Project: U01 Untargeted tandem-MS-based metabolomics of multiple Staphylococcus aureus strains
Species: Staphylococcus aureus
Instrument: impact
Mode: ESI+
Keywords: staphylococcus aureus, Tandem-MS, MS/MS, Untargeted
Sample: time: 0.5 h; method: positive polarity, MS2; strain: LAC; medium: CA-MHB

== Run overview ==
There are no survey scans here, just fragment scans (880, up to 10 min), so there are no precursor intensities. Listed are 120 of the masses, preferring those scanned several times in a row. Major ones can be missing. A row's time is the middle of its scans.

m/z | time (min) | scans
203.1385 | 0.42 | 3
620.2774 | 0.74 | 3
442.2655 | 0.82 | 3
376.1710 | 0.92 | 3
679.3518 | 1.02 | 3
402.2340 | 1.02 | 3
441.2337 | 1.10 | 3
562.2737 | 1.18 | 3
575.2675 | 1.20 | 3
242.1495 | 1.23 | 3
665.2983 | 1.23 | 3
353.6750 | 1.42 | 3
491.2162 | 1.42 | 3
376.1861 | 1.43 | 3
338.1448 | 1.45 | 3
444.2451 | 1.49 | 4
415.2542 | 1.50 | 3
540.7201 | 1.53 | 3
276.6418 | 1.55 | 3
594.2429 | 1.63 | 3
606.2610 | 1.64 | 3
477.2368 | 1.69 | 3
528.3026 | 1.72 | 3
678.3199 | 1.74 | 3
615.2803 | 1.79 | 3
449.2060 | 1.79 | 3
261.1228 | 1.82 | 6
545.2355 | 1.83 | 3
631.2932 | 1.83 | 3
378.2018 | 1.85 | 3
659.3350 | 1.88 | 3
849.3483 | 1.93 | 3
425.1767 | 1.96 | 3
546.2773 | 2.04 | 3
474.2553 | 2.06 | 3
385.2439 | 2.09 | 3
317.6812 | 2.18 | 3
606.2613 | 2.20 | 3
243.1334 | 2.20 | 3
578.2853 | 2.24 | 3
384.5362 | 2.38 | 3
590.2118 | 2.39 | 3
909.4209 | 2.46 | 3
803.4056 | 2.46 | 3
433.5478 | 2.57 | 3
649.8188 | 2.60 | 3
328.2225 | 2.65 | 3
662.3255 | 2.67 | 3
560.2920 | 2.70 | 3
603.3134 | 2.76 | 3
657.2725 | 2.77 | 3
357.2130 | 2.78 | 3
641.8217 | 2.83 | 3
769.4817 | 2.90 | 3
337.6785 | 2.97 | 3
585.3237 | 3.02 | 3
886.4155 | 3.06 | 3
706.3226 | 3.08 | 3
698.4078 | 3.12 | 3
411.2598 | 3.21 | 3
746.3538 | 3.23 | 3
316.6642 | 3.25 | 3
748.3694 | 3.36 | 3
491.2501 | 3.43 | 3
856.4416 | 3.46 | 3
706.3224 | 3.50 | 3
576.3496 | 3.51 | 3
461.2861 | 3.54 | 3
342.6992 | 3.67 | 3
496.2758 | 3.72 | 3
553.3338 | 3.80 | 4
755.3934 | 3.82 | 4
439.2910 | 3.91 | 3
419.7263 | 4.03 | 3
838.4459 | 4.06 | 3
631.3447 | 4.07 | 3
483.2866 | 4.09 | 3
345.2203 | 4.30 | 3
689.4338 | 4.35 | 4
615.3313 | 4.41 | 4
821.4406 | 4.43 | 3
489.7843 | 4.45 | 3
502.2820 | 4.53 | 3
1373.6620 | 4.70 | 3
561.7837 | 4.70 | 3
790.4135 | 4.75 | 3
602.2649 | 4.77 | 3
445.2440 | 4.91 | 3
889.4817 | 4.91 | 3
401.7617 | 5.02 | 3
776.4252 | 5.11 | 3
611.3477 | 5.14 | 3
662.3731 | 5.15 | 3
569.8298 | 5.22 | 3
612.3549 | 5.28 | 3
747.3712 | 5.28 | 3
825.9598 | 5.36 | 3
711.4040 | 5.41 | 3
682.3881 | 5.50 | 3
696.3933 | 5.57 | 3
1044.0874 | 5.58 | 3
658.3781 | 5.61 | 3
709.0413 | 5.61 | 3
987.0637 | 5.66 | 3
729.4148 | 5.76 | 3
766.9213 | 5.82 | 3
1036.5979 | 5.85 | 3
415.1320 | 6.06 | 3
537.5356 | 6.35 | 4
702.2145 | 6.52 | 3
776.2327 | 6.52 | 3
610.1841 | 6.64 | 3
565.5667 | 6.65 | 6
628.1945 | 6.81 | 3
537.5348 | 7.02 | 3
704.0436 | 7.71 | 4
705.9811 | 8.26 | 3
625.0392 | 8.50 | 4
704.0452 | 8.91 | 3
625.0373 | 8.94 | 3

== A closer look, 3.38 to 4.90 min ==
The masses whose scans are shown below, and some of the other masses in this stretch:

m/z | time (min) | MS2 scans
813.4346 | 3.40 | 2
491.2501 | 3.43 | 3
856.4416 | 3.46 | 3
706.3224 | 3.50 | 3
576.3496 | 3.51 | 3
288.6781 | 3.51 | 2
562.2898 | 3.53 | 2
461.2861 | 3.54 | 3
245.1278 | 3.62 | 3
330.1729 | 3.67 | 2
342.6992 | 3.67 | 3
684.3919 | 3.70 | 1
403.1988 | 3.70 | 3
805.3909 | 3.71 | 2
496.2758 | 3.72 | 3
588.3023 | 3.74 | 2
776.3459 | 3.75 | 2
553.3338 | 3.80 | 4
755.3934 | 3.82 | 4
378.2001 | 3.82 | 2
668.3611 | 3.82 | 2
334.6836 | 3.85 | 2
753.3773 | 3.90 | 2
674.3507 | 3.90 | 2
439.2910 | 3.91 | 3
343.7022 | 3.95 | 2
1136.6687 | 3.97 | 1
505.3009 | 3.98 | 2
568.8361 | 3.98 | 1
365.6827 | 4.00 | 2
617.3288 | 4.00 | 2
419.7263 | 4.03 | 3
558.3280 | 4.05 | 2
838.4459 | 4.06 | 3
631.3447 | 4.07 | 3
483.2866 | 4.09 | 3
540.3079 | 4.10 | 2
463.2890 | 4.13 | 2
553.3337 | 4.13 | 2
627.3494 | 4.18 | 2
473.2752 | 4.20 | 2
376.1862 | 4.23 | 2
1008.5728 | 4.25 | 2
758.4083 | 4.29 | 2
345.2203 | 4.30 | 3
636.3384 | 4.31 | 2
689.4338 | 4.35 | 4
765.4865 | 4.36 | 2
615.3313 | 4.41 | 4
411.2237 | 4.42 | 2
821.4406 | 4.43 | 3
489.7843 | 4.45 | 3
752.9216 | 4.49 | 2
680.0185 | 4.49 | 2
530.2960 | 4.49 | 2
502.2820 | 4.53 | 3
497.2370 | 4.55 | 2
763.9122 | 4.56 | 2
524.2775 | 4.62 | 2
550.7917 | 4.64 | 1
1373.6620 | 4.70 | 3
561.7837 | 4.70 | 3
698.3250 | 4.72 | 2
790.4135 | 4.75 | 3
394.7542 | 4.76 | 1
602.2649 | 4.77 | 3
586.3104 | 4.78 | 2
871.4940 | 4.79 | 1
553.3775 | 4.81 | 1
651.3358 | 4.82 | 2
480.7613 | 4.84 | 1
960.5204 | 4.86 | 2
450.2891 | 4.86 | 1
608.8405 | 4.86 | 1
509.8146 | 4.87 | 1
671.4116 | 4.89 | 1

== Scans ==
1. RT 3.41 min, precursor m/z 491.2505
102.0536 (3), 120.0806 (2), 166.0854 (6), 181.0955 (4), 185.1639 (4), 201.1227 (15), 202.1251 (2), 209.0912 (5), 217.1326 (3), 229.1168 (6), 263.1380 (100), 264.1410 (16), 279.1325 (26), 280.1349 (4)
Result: Likely formula C24H34N4O7 ([M+H]+, ion C24H35N4O7+). (p = 0.98). Likely class: Carboxylic acids and derivatives.
Candidates for C24H34N4O7 [M+H]+, with the chance of each: 14% CCC(C)C(NC(=O)C(N)CC(=O)O)C(=O)N1CCCC1C(=O)NC(Cc1ccccc1)C(=O)O; 12% CC(C)C(NC(=O)C(N)CCC(=O)O)C(=O)N1CCCC1C(=O)NC(Cc1ccccc1)C(=O)O (in silico); 74% something else
Peaks: m/z 279.1325 C14H19N2O4+; m/z 263.1380 C14H19N2O3+; m/z 229.1168 C10H17N2O4+; m/z 209.0912 C10H13N2O3+; m/z 201.1227 C9H17N2O3+; m/z 181.0955 C9H13N2O2+; m/z 166.0854 C9H12NO2+

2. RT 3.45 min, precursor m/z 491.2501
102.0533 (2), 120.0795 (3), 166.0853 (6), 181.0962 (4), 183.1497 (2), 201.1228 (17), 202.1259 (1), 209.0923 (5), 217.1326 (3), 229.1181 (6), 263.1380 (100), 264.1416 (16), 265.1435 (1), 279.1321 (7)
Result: Likely formula C24H34N4O7 ([M+H]+, ion C24H35N4O7+). (p = 1.00).
Candidates for C24H34N4O7 [M+H]+, with the chance of each: 14% CCC(C)C(NC(=O)C(N)CC(=O)O)C(=O)N1CCCC1C(=O)NC(Cc1ccccc1)C(=O)O; 12% CC(C)C(NC(=O)C(N)CCC(=O)O)C(=O)N1CCCC1C(=O)NC(Cc1ccccc1)C(=O)O (in silico); 74% something else
Peaks: m/z 279.1321 C14H19N2O4+; m/z 263.1380 C14H19N2O3+; m/z 229.1181 C10H17N2O4+; m/z 209.0923 C10H13N2O3+; m/z 201.1228 C9H17N2O3+; m/z 181.0962 C9H13N2O2+; m/z 166.0853 C9H12NO2+

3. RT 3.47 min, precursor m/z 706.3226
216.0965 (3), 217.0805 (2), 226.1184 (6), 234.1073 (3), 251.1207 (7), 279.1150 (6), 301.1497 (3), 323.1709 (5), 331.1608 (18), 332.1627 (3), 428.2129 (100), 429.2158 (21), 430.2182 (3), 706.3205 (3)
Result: Likely formula C32H47N7O9S ([M+H]+, ion C32H48N7O9S+). (p = 0.99).
Candidates for C32H47N7O9S [M+H]+, with the chance of each: 21% CSCCC(N)C(=O)NC(Cc1ccccc1)C(=O)N1CCCC1C(=O)N1CCCC1C(=O)NC(CCC(N)=O)C(=O)NC(CO)C(=O)O (in silico); 79% something else
Peaks: m/z 706.3205 C32H48N7O9S+ (precursor); m/z 226.1184 C10H16N3O3+

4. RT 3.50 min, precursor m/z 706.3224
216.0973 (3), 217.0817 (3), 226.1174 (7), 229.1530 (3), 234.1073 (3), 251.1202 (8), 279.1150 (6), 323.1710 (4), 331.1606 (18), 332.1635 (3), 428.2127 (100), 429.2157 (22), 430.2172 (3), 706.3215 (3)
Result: Likely formula C32H47N7O9S ([M+H]+, ion C32H48N7O9S+). (p = 0.99).
Candidates for C32H47N7O9S [M+H]+, with the chance of each: 21% CSCCC(N)C(=O)NC(Cc1ccccc1)C(=O)N1CCCC1C(=O)N1CCCC1C(=O)NC(CCC(N)=O)C(=O)NC(CO)C(=O)O (in silico); 79% something else
Peaks: m/z 706.3215 C32H48N7O9S+ (precursor); m/z 251.1202 C13H19N2OS+; m/z 226.1174 C10H16N3O3+

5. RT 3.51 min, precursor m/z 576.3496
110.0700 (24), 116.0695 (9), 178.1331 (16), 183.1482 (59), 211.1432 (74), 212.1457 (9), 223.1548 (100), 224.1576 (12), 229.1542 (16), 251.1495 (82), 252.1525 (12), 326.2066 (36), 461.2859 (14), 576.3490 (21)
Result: Likely formula C28H45N7O6 ([M+H]+, ion C28H46N7O6+). (p = 1.00).
Candidates for C28H45N7O6 [M+H]+, with the chance of each: 13% CC(C)CC(NC(=O)C1CCCN1C(=O)C(CC(C)C)NC(=O)C(N)Cc1cnc[nH]1)C(=O)N1CCCC1C(=O)O; 4% CCC(C)C(NC(=O)C1CCCN1C(=O)C(NC(=O)C(N)Cc1cnc[nH]1)C(C)CC)C(=O)N1CCCC1C(=O)O (in silico); 3% CCC(C)C(NC(=O)C(N)Cc1cnc[nH]1)C(=O)N1CCCC1C(=O)NC(CC(C)C)C(=O)N1CCCC1C(=O)O (in silico); 80% something else
Peaks: m/z 576.3490 C28H46N7O6+ (precursor); m/z 229.1542 C11H21N2O3+; m/z 211.1432 C11H19N2O2+; m/z 183.1482 C10H19N2O+; m/z 178.1331 C10H16N3+; m/z 116.0695 C5H10NO2+; m/z 110.0700 C5H8N3+

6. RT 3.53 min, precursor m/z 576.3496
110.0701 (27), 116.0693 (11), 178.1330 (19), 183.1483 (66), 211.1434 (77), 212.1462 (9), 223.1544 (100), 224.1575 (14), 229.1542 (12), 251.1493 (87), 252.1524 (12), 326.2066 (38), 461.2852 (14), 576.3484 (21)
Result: Likely formula C28H45N7O6 ([M+H]+, ion C28H46N7O6+). (p = 1.00). Likely class: Polypeptides.
Candidates for C28H45N7O6 [M+H]+, with the chance of each: 13% CC(C)CC(NC(=O)C1CCCN1C(=O)C(CC(C)C)NC(=O)C(N)Cc1cnc[nH]1)C(=O)N1CCCC1C(=O)O; 4% CCC(C)C(NC(=O)C1CCCN1C(=O)C(NC(=O)C(N)Cc1cnc[nH]1)C(C)CC)C(=O)N1CCCC1C(=O)O (in silico); 3% CCC(C)C(NC(=O)C(N)Cc1cnc[nH]1)C(=O)N1CCCC1C(=O)NC(CC(C)C)C(=O)N1CCCC1C(=O)O (in silico); 80% something else
Peaks: m/z 576.3484 C28H46N7O6+ (precursor); m/z 229.1542 C11H21N2O3+; m/z 211.1434 C11H19N2O2+; m/z 183.1483 C10H19N2O+; m/z 178.1330 C10H16N3+; m/z 116.0693 C5H10NO2+; m/z 110.0701 C5H8N3+

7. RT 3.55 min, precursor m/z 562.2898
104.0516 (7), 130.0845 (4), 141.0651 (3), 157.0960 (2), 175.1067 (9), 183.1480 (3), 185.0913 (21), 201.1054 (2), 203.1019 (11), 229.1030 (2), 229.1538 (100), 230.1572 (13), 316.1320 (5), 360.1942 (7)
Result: Likely formula C24H43N5O8S ([M+H]+, ion C24H44N5O8S+). (p = 0.91).
Peaks: m/z 316.1320 C13H22N3O4S+; m/z 229.1538 C11H21N2O3+; m/z 203.1019 C8H15N2O4+; m/z 185.0913 C8H13N2O3+; m/z 175.1067 C7H15N2O3+; m/z 104.0516 C4H10NS+

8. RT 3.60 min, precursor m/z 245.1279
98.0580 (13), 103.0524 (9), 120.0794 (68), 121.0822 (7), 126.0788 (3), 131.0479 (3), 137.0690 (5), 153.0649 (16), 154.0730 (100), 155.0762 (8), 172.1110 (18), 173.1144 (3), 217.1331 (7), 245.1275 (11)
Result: Ion formula C14H17N2O2+; adduct and structure open. (p = 1.00).
Peaks: m/z 245.1275 C14H17N2O2+ (precursor); m/z 217.1331 C13H17N2O+ (loss of CO); m/z 172.1110 C12H14N+ (loss of C2H3NO2); m/z 153.0649 C7H9N2O2+ (loss of C7H8); m/z 137.0690 C7H9N2O+ (loss of C7H8O); m/z 120.0794 C8H10N+ (loss of C6H7NO2); m/z 103.0524 C8H7+ (loss of C6H10N2O2)

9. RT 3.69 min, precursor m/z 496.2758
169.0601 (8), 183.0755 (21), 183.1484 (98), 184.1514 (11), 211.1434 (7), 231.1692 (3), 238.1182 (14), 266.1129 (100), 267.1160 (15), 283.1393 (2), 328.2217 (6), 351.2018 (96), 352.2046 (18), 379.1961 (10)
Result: Likely formula C23H37N5O7 ([M+H]+, ion C23H38N5O7+). (p = 0.99). Likely class: Polypeptides.
Candidates for C23H37N5O7 [M+H]+, with the chance of each: 15% CCC(C)C(NC(=O)C1CCCN1C(=O)CNC(=O)C1CCC(=O)N1)C(=O)NC(C(=O)O)C(C)C (in silico); 4% CC(C)CC(NC(=O)C1CCCN1C(=O)CNC(=O)C1CCC(=O)N1)C(=O)NC(C(=O)O)C(C)C (in silico); 81% something else
Peaks: m/z 379.1961 C18H27N4O5+ (loss of C5H11NO2); m/z 351.2018 C17H27N4O4+ (loss of C6H11NO3); m/z 328.2217 C16H30N3O4+ (loss of C7H8N2O3); m/z 266.1129 C12H16N3O4+; m/z 238.1182 C11H16N3O3+; m/z 211.1434 C11H19N2O2+; m/z 183.1484 C10H19N2O+; m/z 183.0755 C8H11N2O3+; m/z 169.0601 C7H9N2O3+

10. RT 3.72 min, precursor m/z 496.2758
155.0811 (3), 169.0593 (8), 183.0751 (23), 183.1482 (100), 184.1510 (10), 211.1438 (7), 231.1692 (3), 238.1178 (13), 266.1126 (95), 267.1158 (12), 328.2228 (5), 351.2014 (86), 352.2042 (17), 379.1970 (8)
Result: Likely formula C23H37N5O7 ([M+H]+, ion C23H38N5O7+). (p = 0.99).
Candidates for C23H37N5O7 [M+H]+, with the chance of each: 15% CCC(C)C(NC(=O)C1CCCN1C(=O)CNC(=O)C1CCC(=O)N1)C(=O)NC(C(=O)O)C(C)C (in silico); 4% CC(C)CC(NC(=O)C1CCCN1C(=O)CNC(=O)C1CCC(=O)N1)C(=O)NC(C(=O)O)C(C)C (in silico); 81% something else
Peaks: m/z 379.1970 C18H27N4O5+ (loss of C5H11NO2); m/z 351.2014 C17H27N4O4+ (loss of C6H11NO3); m/z 266.1126 C12H16N3O4+; m/z 238.1178 C11H16N3O3+; m/z 211.1438 C11H19N2O2+; m/z 183.1482 C10H19N2O+; m/z 183.0751 C8H11N2O3+; m/z 169.0593 C7H9N2O3+

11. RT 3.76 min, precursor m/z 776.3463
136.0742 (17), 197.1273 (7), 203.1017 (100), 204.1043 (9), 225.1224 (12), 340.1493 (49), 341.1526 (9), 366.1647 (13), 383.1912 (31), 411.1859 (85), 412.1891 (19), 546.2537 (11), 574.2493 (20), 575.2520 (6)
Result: Likely formula C35H49N7O13 ([M+H]+, ion C35H50N7O13+). (p = 0.96). Likely class: Polypeptides.
Candidates for C35H49N7O13 [M+H]+, with the chance of each: 10% CC(C)CC(NC(=O)C1CCC(=O)N1)C(=O)NC(CC(=O)O)C(=O)NC(C)C(=O)NC(Cc1ccc(O)cc1)C(=O)N1CCCC1C(=O)NC(CO)C(=O)O (in silico); 90% something else
Peaks: m/z 225.1224 C11H17N2O3+; m/z 197.1273 C10H17N2O2+; m/z 136.0742 C8H10NO+

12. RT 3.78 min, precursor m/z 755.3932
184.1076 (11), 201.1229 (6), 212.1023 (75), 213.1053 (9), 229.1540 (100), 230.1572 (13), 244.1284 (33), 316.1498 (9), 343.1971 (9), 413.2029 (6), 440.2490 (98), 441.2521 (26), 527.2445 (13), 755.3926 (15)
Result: Likely formula C33H54N8O12 ([M+H]+, ion C33H55N8O12+). (p = 0.98).
Peaks: m/z 755.3926 C33H55N8O12+ (precursor); m/z 229.1540 C11H21N2O3+; m/z 212.1023 C9H14N3O3+; m/z 201.1229 C9H17N2O3+; m/z 184.1076 C8H14N3O2+

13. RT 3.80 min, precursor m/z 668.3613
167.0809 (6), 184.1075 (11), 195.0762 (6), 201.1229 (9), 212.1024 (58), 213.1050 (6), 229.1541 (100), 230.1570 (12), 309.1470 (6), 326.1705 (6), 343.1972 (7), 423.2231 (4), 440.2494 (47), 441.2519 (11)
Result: Likely formula C30H49N7O10 ([M+H]+, ion C30H50N7O10+). (p = 1.00).
Peaks: m/z 229.1541 C11H21N2O3+; m/z 212.1024 C9H14N3O3+; m/z 201.1229 C9H17N2O3+; m/z 195.0762 C9H11N2O3+; m/z 184.1075 C8H14N3O2+; m/z 167.0809 C8H11N2O2+

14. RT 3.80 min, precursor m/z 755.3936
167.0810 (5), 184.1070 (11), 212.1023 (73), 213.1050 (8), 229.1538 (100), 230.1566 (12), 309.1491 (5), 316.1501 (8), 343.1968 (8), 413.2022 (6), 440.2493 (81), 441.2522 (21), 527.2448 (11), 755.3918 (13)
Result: Likely formula C33H54N8O12 ([M+H]+, ion C33H55N8O12+). (p = 0.94).
Peaks: m/z 755.3918 C33H55N8O12+ (precursor); m/z 229.1538 C11H21N2O3+; m/z 212.1023 C9H14N3O3+; m/z 184.1070 C8H14N3O2+; m/z 167.0810 C8H11N2O2+

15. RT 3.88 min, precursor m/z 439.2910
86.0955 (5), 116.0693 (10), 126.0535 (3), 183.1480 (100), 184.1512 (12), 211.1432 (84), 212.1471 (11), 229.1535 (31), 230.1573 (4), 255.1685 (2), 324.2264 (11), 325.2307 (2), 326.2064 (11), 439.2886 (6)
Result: Likely formula C22H38N4O5 ([M+H]+, ion C22H39N4O5+). (p = 0.97). Likely class: Polypeptides.
Candidates for C22H38N4O5 [M+H]+, with the chance of each: 7% CC(C)CC(N)C(=O)N1CCCC1C(=O)NC(CC(C)C)C(=O)N1CCCC1C(=O)O (in silico); 4% CCC(C)C(N)C(=O)N1CCCC1C(=O)NC(CC(C)C)C(=O)N1CCCC1C(=O)O (in silico); 3% CCC(C)C(NC(=O)C1CCCN1C(=O)C(N)CC(C)C)C(=O)N1CCCC1C(=O)O (in silico); 86% something else
Peaks: m/z 439.2886 C22H39N4O5+ (precursor); m/z 326.2064 C16H28N3O4+ (loss of C6H11NO); m/z 324.2264 C17H30N3O3+ (loss of C5H9NO2); m/z 229.1535 C11H21N2O3+; m/z 211.1432 C11H19N2O2+; m/z 183.1480 C10H19N2O+; m/z 116.0693 C5H10NO2+; m/z 86.0955 C5H12N+

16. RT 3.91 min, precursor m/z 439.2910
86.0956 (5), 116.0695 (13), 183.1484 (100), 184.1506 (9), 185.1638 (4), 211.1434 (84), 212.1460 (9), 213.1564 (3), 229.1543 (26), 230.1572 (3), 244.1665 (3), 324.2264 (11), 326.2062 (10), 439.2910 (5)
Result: Likely formula C22H38N4O5 ([M+H]+, ion C22H39N4O5+). (p = 0.97).
Candidates for C22H38N4O5 [M+H]+, with the chance of each: 7% CC(C)CC(N)C(=O)N1CCCC1C(=O)NC(CC(C)C)C(=O)N1CCCC1C(=O)O (in silico); 4% CCC(C)C(N)C(=O)N1CCCC1C(=O)NC(CC(C)C)C(=O)N1CCCC1C(=O)O (in silico); 3% CCC(C)C(NC(=O)C1CCCN1C(=O)C(N)CC(C)C)C(=O)N1CCCC1C(=O)O (in silico); 86% something else
Peaks: m/z 439.2910 C22H39N4O5+ (precursor); m/z 326.2062 C16H28N3O4+ (loss of C6H11NO); m/z 324.2264 C17H30N3O3+ (loss of C5H9NO2); m/z 229.1543 C11H21N2O3+; m/z 211.1434 C11H19N2O2+; m/z 185.1638 C10H21N2O+; m/z 183.1484 C10H19N2O+; m/z 116.0695 C5H10NO2+; m/z 86.0956 C5H12N+

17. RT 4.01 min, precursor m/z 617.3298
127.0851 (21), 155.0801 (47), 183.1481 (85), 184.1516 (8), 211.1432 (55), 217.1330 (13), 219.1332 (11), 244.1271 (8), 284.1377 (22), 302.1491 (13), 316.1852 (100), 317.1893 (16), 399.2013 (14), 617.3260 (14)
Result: Likely formula C30H44N6O8 ([M+H]+, ion C30H45N6O8+). (p = 0.97).
Candidates for C30H44N6O8 [M+H]+, with the chance of each: 8% CC(C)CC(NC(=O)C1CCCN1C(=O)C(Cc1ccccc1)NC(=O)C1CCCN1C(=O)CN)C(=O)NC(CO)C(=O)O (in silico); 8% CCC(C)C(NC(=O)C1CCCN1C(=O)C(Cc1ccccc1)NC(=O)C1CCCN1C(=O)CN)C(=O)NC(CO)C(=O)O (in silico); 84% something else
Peaks: m/z 617.3260 C30H45N6O8+ (precursor); m/z 316.1852 C14H26N3O5+; m/z 302.1491 C16H20N3O3+; m/z 284.1377 C16H18N3O2+; m/z 244.1271 C10H18N3O4+; m/z 217.1330 C13H17N2O+; m/z 211.1432 C11H19N2O2+; m/z 183.1481 C10H19N2O+; m/z 155.0801 C7H11N2O2+; m/z 127.0851 C6H11N2O+

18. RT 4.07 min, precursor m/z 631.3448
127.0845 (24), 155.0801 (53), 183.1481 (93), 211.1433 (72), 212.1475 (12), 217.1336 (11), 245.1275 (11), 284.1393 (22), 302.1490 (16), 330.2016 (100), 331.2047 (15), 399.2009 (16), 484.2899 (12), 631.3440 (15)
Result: Likely formula C31H46N6O8 ([M+H]+, ion C31H47N6O8+). (p = 0.96). Likely class: Polypeptides.
Peaks: m/z 631.3440 C31H47N6O8+ (precursor); m/z 330.2016 C15H28N3O5+; m/z 302.1490 C16H20N3O3+; m/z 245.1275 C14H17N2O2+; m/z 217.1336 C13H17N2O+; m/z 211.1433 C11H19N2O2+; m/z 183.1481 C10H19N2O+; m/z 155.0801 C7H11N2O2+

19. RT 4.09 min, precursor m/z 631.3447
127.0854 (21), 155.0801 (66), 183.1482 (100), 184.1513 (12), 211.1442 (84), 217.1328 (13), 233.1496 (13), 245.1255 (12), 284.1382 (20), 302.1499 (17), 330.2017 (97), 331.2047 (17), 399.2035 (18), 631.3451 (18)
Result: Likely formula C31H46N6O8 ([M+H]+, ion C31H47N6O8+). (p = 0.96). Likely class: Polypeptides.
Peaks: m/z 631.3451 C31H47N6O8+ (precursor); m/z 399.2035 C21H27N4O4+; m/z 330.2017 C15H28N3O5+; m/z 284.1382 C16H18N3O2+; m/z 217.1328 C13H17N2O+; m/z 211.1442 C11H19N2O2+; m/z 183.1482 C10H19N2O+; m/z 155.0801 C7H11N2O2+; m/z 127.0854 C6H11N2O+

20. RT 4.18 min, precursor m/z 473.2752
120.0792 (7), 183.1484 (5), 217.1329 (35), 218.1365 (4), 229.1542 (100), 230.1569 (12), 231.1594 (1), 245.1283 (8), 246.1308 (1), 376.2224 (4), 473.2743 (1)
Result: Likely formula C25H36N4O5 ([M+H]+, ion C25H37N4O5+). (p = 1.00).
Candidates for C25H36N4O5 [M+H]+, with the chance of each: 19% CCC(C)C(NC(=O)C1CCCN1C(=O)C(Cc1ccccc1)NC(=O)C1CCCN1)C(=O)O (in silico); 3% CC(C)CC(NC(=O)C1CCCN1C(=O)C(Cc1ccccc1)NC(=O)C1CCCN1)C(=O)O (in silico); 78% something else
Peaks: m/z 473.2743 C25H37N4O5+ (precursor); m/z 376.2224 C20H30N3O4+ (loss of C5H7NO); m/z 245.1283 C14H17N2O2+; m/z 229.1542 C11H21N2O3+; m/z 217.1329 C13H17N2O+; m/z 183.1484 C10H19N2O+; m/z 120.0792 C8H10N+

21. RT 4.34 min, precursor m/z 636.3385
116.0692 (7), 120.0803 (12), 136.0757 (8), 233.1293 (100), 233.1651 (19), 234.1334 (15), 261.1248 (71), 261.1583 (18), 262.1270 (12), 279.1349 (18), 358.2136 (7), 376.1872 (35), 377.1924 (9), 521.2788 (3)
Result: Likely formula C34H45N5O7 ([M+H]+, ion C34H46N5O7+). (p = 1.00).
Candidates for C34H45N5O7 [M+H]+, with the chance of each: 7% CCC(C)C(NC(=O)C(N)Cc1ccccc1)C(=O)N1CCCC1C(=O)NC(Cc1ccc(O)cc1)C(=O)N1CCCC1C(=O)O (in silico); 5% CC(C)CC(NC(=O)C(N)Cc1ccccc1)C(=O)N1CCCC1C(=O)NC(Cc1ccc(O)cc1)C(=O)N1CCCC1C(=O)O (in silico); 88% something else
Peaks: m/z 261.1583 C15H21N2O2+; m/z 233.1651 C14H21N2O+; m/z 136.0757 C8H10NO+; m/z 120.0803 C8H10N+; m/z 116.0692 C5H10NO2+

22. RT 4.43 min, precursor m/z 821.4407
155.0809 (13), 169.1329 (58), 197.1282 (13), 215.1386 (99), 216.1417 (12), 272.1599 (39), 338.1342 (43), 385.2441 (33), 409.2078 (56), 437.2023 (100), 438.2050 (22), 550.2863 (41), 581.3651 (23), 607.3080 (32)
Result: Likely formula C38H60N8O12 ([M+H]+, ion C38H61N8O12+). (p = 0.93).
Candidates for C38H60N8O12 [M+H]+, with the chance of each: 20% CC(C)CC(NC(=O)C(NC(=O)C1CCCN1C(=O)C(CCC(=O)O)NC(=O)C1CCC(=O)N1)C(C)C)C(=O)NCC(=O)N1CCCC1C(=O)NC(C(=O)O)C(C)C (in silico); 80% something else
Peaks: m/z 215.1386 C10H19N2O3+; m/z 197.1282 C10H17N2O2+; m/z 169.1329 C9H17N2O+; m/z 155.0809 C7H11N2O2+

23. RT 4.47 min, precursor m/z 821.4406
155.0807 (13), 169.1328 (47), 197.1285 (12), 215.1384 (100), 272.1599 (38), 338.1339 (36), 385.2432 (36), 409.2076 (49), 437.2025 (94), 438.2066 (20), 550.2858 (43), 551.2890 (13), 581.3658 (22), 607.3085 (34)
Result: Likely formula C38H60N8O12 ([M+H]+, ion C38H61N8O12+). (p = 0.93).
Candidates for C38H60N8O12 [M+H]+, with the chance of each: 20% CC(C)CC(NC(=O)C(NC(=O)C1CCCN1C(=O)C(CCC(=O)O)NC(=O)C1CCC(=O)N1)C(C)C)C(=O)NCC(=O)N1CCCC1C(=O)NC(C(=O)O)C(C)C (in silico); 80% something else
Peaks: m/z 215.1384 C10H19N2O3+; m/z 197.1285 C10H17N2O2+; m/z 169.1328 C9H17N2O+; m/z 155.0807 C7H11N2O2+

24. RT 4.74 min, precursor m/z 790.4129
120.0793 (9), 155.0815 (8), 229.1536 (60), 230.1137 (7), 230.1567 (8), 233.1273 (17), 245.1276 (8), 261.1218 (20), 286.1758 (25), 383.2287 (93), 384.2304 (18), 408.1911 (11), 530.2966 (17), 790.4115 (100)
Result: [M+H]+ of C41H55N7O9; probably CCC(C)C(NC(=O)C1CCCN1C(=O)CNC(=O)C1CCCN1C(=O)C(Cc1ccccc1)NC(=O)C1CCCN1C(=O)C(N)Cc1ccc(O)cc1)C(=O)O or a near isomer. (p = 0.72).
Peaks: m/z 790.4115 C41H56N7O9+ (precursor); m/z 261.1218 C14H17N2O3+; m/z 245.1276 C14H17N2O2+; m/z 233.1273 C13H17N2O2+; m/z 229.1536 C11H21N2O3+; m/z 155.0815 C7H11N2O2+; m/z 120.0793 C8H10N+

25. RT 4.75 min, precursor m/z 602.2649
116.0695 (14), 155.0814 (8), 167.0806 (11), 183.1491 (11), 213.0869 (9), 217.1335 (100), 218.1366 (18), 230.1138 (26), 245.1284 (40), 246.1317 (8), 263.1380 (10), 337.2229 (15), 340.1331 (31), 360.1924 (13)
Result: Likely formula C29H39N5O7S ([M+H]+, ion C29H40N5O7S+). (p = 0.94).
Candidates for C29H39N5O7S [M+H]+, with the chance of each: 22% CSCCC(NC(=O)C1CCC(=O)N1)C(=O)N1CCCC1C(=O)NC(Cc1ccccc1)C(=O)N1CCCC1C(=O)O (in silico); 78% something else
Peaks: m/z 263.1380 C14H19N2O3+; m/z 245.1284 C14H17N2O2+; m/z 217.1335 C13H17N2O+; m/z 213.0869 C9H13N2O4+; m/z 183.1491 C10H19N2O+; m/z 167.0806 C8H11N2O2+; m/z 155.0814 C7H11N2O2+; m/z 116.0695 C5H10NO2+

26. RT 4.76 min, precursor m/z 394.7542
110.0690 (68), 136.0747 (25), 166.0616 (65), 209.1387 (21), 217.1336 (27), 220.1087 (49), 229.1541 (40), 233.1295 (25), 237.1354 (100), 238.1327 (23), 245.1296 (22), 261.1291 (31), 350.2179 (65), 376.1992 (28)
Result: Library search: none. No confident formula.

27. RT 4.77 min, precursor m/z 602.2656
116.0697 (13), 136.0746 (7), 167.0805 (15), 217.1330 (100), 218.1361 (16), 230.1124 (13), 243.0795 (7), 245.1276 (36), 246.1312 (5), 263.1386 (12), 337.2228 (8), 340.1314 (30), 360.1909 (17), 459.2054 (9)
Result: Likely formula C29H39N5O7S ([M+H]+, ion C29H40N5O7S+). (p = 0.96).
Candidates for C29H39N5O7S [M+H]+, with the chance of each: 21% CSCCC(NC(=O)C1CCC(=O)N1)C(=O)N1CCCC1C(=O)NC(Cc1ccccc1)C(=O)N1CCCC1C(=O)O (in silico); 79% something else
Peaks: m/z 340.1314 C15H22N3O4S+; m/z 263.1386 C14H19N2O3+; m/z 245.1276 C14H17N2O2+; m/z 230.1124 C9H16N3O4+; m/z 217.1330 C13H17N2O+; m/z 167.0805 C8H11N2O2+; m/z 136.0746 C8H10NO+; m/z 116.0697 C5H10NO2+

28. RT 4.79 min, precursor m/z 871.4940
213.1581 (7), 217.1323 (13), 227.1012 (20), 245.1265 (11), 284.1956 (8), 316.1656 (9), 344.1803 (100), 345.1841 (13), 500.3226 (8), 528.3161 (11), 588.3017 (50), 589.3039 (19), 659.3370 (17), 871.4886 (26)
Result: Likely formula C43H66N8O11 ([M+H]+, ion C43H67N8O11+). (p = 0.76).
Peaks: m/z 871.4886 C43H67N8O11+ (precursor); m/z 284.1956 C14H26N3O3+; m/z 217.1323 C13H17N2O+; m/z 213.1581 C11H21N2O2+

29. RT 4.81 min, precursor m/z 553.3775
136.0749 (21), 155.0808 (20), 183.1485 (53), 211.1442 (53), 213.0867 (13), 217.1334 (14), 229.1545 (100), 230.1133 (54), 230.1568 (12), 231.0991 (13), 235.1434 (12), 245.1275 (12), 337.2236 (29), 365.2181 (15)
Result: Likely formula C28H49N5O6 ([M+H]+, ion C28H50N5O6+). The selected precursor is its M+1 isotope peak. (p = 0.84)

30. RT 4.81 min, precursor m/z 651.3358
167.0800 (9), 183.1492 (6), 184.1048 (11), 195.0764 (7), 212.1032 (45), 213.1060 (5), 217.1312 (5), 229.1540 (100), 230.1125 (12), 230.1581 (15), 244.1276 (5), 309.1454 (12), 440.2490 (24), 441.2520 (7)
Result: Likely formula C30H46N6O10 ([M+H]+, ion C30H47N6O10+). This scan alone may not settle the call. (p = 0.90).
Peaks: m/z 244.1276 C10H18N3O4+; m/z 230.1125 C9H16N3O4+; m/z 229.1540 C11H21N2O3+; m/z 195.0764 C9H11N2O3+; m/z 183.1492 C10H19N2O+; m/z 167.0800 C8H11N2O2+

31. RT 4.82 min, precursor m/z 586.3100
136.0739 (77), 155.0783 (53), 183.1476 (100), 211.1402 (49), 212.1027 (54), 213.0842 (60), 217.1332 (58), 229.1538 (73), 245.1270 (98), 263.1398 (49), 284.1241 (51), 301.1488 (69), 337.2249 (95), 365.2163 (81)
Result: Best ion formula, uncertain: C26H44N5O10+. The call may need more than this one scan. (p = 0.66).
Peaks: m/z 245.1270 C14H17N2O2+; m/z 229.1538 C11H21N2O3+; m/z 217.1332 C13H17N2O+; m/z 212.1027 C9H14N3O3+; m/z 211.1402 C6H19N4O4+; m/z 183.1476 C10H19N2O+

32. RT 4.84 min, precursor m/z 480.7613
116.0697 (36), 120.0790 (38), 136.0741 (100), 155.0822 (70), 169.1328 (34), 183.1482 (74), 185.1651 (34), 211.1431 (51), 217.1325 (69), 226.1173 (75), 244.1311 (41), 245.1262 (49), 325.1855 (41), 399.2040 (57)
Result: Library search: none. No confident formula. By mass alone: 116.0697 C5H10NO2+.

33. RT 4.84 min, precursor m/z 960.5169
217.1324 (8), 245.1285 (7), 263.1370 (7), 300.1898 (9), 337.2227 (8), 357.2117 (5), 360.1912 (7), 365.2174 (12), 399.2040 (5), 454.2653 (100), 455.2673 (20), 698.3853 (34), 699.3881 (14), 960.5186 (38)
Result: Likely formula C49H69N9O11 ([M+H]+, ion C49H70N9O11+). (p = 0.87).
Peaks: m/z 960.5186 C49H70N9O11+ (precursor); m/z 217.1324 C13H17N2O+

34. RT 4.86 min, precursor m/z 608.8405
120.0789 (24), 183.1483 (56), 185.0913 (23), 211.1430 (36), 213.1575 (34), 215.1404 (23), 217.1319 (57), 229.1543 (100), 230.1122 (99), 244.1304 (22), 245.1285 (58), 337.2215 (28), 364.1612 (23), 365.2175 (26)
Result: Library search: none. No confident formula.

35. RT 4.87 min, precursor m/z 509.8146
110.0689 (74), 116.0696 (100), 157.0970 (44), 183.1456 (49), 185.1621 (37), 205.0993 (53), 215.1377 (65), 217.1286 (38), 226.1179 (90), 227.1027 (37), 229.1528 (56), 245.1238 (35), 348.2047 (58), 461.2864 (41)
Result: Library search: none. No confident formula. By mass alone: 116.0696 C5H10NO2+.

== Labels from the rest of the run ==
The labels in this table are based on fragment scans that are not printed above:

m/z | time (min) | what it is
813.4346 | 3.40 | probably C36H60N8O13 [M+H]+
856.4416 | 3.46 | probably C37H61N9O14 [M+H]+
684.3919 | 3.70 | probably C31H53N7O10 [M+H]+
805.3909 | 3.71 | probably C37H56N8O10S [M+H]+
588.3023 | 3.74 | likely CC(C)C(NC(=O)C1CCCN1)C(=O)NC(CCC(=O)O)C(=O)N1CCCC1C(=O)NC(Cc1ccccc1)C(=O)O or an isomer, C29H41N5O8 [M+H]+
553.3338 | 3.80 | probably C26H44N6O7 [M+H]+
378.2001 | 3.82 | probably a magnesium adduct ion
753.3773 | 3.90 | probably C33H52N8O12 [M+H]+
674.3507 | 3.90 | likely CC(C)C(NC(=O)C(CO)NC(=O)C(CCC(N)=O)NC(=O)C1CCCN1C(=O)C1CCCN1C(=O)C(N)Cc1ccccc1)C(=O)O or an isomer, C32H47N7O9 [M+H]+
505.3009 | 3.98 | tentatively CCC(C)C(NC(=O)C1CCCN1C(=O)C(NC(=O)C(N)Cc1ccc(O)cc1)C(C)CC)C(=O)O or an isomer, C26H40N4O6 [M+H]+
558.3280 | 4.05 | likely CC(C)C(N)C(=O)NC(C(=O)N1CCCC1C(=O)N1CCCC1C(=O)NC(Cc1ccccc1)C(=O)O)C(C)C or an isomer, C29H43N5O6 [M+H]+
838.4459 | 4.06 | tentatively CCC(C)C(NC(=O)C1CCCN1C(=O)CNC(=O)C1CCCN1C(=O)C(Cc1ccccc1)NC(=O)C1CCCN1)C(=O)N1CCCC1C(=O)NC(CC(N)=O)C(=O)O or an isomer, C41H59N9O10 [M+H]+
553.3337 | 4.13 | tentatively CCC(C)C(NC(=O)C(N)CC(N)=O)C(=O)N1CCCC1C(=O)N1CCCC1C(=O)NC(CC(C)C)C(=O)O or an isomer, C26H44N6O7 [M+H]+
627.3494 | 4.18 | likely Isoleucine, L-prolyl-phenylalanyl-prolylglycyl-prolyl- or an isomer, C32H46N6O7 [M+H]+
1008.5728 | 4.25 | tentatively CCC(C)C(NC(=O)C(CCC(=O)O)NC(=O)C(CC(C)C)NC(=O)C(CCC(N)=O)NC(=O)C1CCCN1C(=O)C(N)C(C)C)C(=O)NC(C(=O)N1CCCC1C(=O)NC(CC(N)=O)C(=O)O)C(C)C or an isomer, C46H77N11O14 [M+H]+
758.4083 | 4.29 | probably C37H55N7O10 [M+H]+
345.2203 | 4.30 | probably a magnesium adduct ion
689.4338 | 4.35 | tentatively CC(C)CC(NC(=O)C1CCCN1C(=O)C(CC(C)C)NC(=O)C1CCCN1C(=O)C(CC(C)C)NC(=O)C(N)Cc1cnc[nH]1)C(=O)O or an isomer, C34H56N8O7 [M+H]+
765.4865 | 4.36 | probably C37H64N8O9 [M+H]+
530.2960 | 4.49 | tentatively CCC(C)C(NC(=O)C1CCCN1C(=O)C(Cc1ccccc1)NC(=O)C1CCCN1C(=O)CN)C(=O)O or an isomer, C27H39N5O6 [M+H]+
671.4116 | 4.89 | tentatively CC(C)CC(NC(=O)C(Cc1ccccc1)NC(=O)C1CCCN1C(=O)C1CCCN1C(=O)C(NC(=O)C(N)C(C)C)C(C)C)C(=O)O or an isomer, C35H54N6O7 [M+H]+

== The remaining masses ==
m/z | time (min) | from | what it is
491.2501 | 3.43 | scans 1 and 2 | probably C24H34N4O7 [M+H]+
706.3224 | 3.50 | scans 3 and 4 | probably C32H47N7O9S [M+H]+
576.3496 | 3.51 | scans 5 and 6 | probably C28H45N7O6 [M+H]+
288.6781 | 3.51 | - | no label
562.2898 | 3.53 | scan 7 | probably C24H43N5O8S [M+H]+
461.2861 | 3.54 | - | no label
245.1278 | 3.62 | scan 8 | C14H17N2O2+
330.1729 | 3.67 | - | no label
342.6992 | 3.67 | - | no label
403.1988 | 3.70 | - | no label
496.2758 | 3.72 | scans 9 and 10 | probably C23H37N5O7 [M+H]+
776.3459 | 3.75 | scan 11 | probably C35H49N7O13 [M+H]+
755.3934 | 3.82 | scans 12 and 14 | probably C33H54N8O12 [M+H]+
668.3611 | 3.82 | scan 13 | probably C30H49N7O10 [M+H]+
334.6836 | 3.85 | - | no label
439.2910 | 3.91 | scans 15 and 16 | probably C22H38N4O5 [M+H]+
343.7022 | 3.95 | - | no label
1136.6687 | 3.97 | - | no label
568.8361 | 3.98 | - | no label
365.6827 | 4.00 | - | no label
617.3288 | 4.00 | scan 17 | probably C30H44N6O8 [M+H]+
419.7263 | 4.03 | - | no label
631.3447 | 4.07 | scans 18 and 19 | probably C31H46N6O8 [M+H]+
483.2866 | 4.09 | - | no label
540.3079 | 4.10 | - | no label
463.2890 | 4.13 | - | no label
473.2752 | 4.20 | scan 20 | probably C25H36N4O5 [M+H]+
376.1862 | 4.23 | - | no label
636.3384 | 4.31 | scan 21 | probably C34H45N5O7 [M+H]+
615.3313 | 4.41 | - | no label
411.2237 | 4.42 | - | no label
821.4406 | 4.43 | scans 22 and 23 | probably C38H60N8O12 [M+H]+
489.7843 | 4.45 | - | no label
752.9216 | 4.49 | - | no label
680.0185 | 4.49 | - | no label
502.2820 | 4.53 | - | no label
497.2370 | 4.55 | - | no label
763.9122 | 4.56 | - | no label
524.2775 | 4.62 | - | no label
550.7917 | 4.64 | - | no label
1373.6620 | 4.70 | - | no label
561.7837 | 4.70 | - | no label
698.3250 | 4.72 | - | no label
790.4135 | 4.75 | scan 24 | likely CCC(C)C(NC(=O)C1CCCN1C(=O)CNC(=O)C1CCCN1C(=O)C(Cc1ccccc1)NC(=O)C1CCCN1C(=O)C(N)Cc1ccc(O)cc1)C(=O)O or an isomer, C41H55N7O9 [M+H]+
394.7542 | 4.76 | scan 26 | no label
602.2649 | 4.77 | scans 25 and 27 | probably C29H39N5O7S [M+H]+
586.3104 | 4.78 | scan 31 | tentatively C26H44N5O10+
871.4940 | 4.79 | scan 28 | probably C43H66N8O11 [M+H]+
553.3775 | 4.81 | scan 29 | perhaps an isotope peak of C28H50N5O6+
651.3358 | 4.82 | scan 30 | probably C30H46N6O10 [M+H]+
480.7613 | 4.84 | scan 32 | no label
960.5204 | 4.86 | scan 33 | probably C49H69N9O11 [M+H]+
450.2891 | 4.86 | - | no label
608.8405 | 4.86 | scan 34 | no label
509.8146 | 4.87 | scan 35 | no label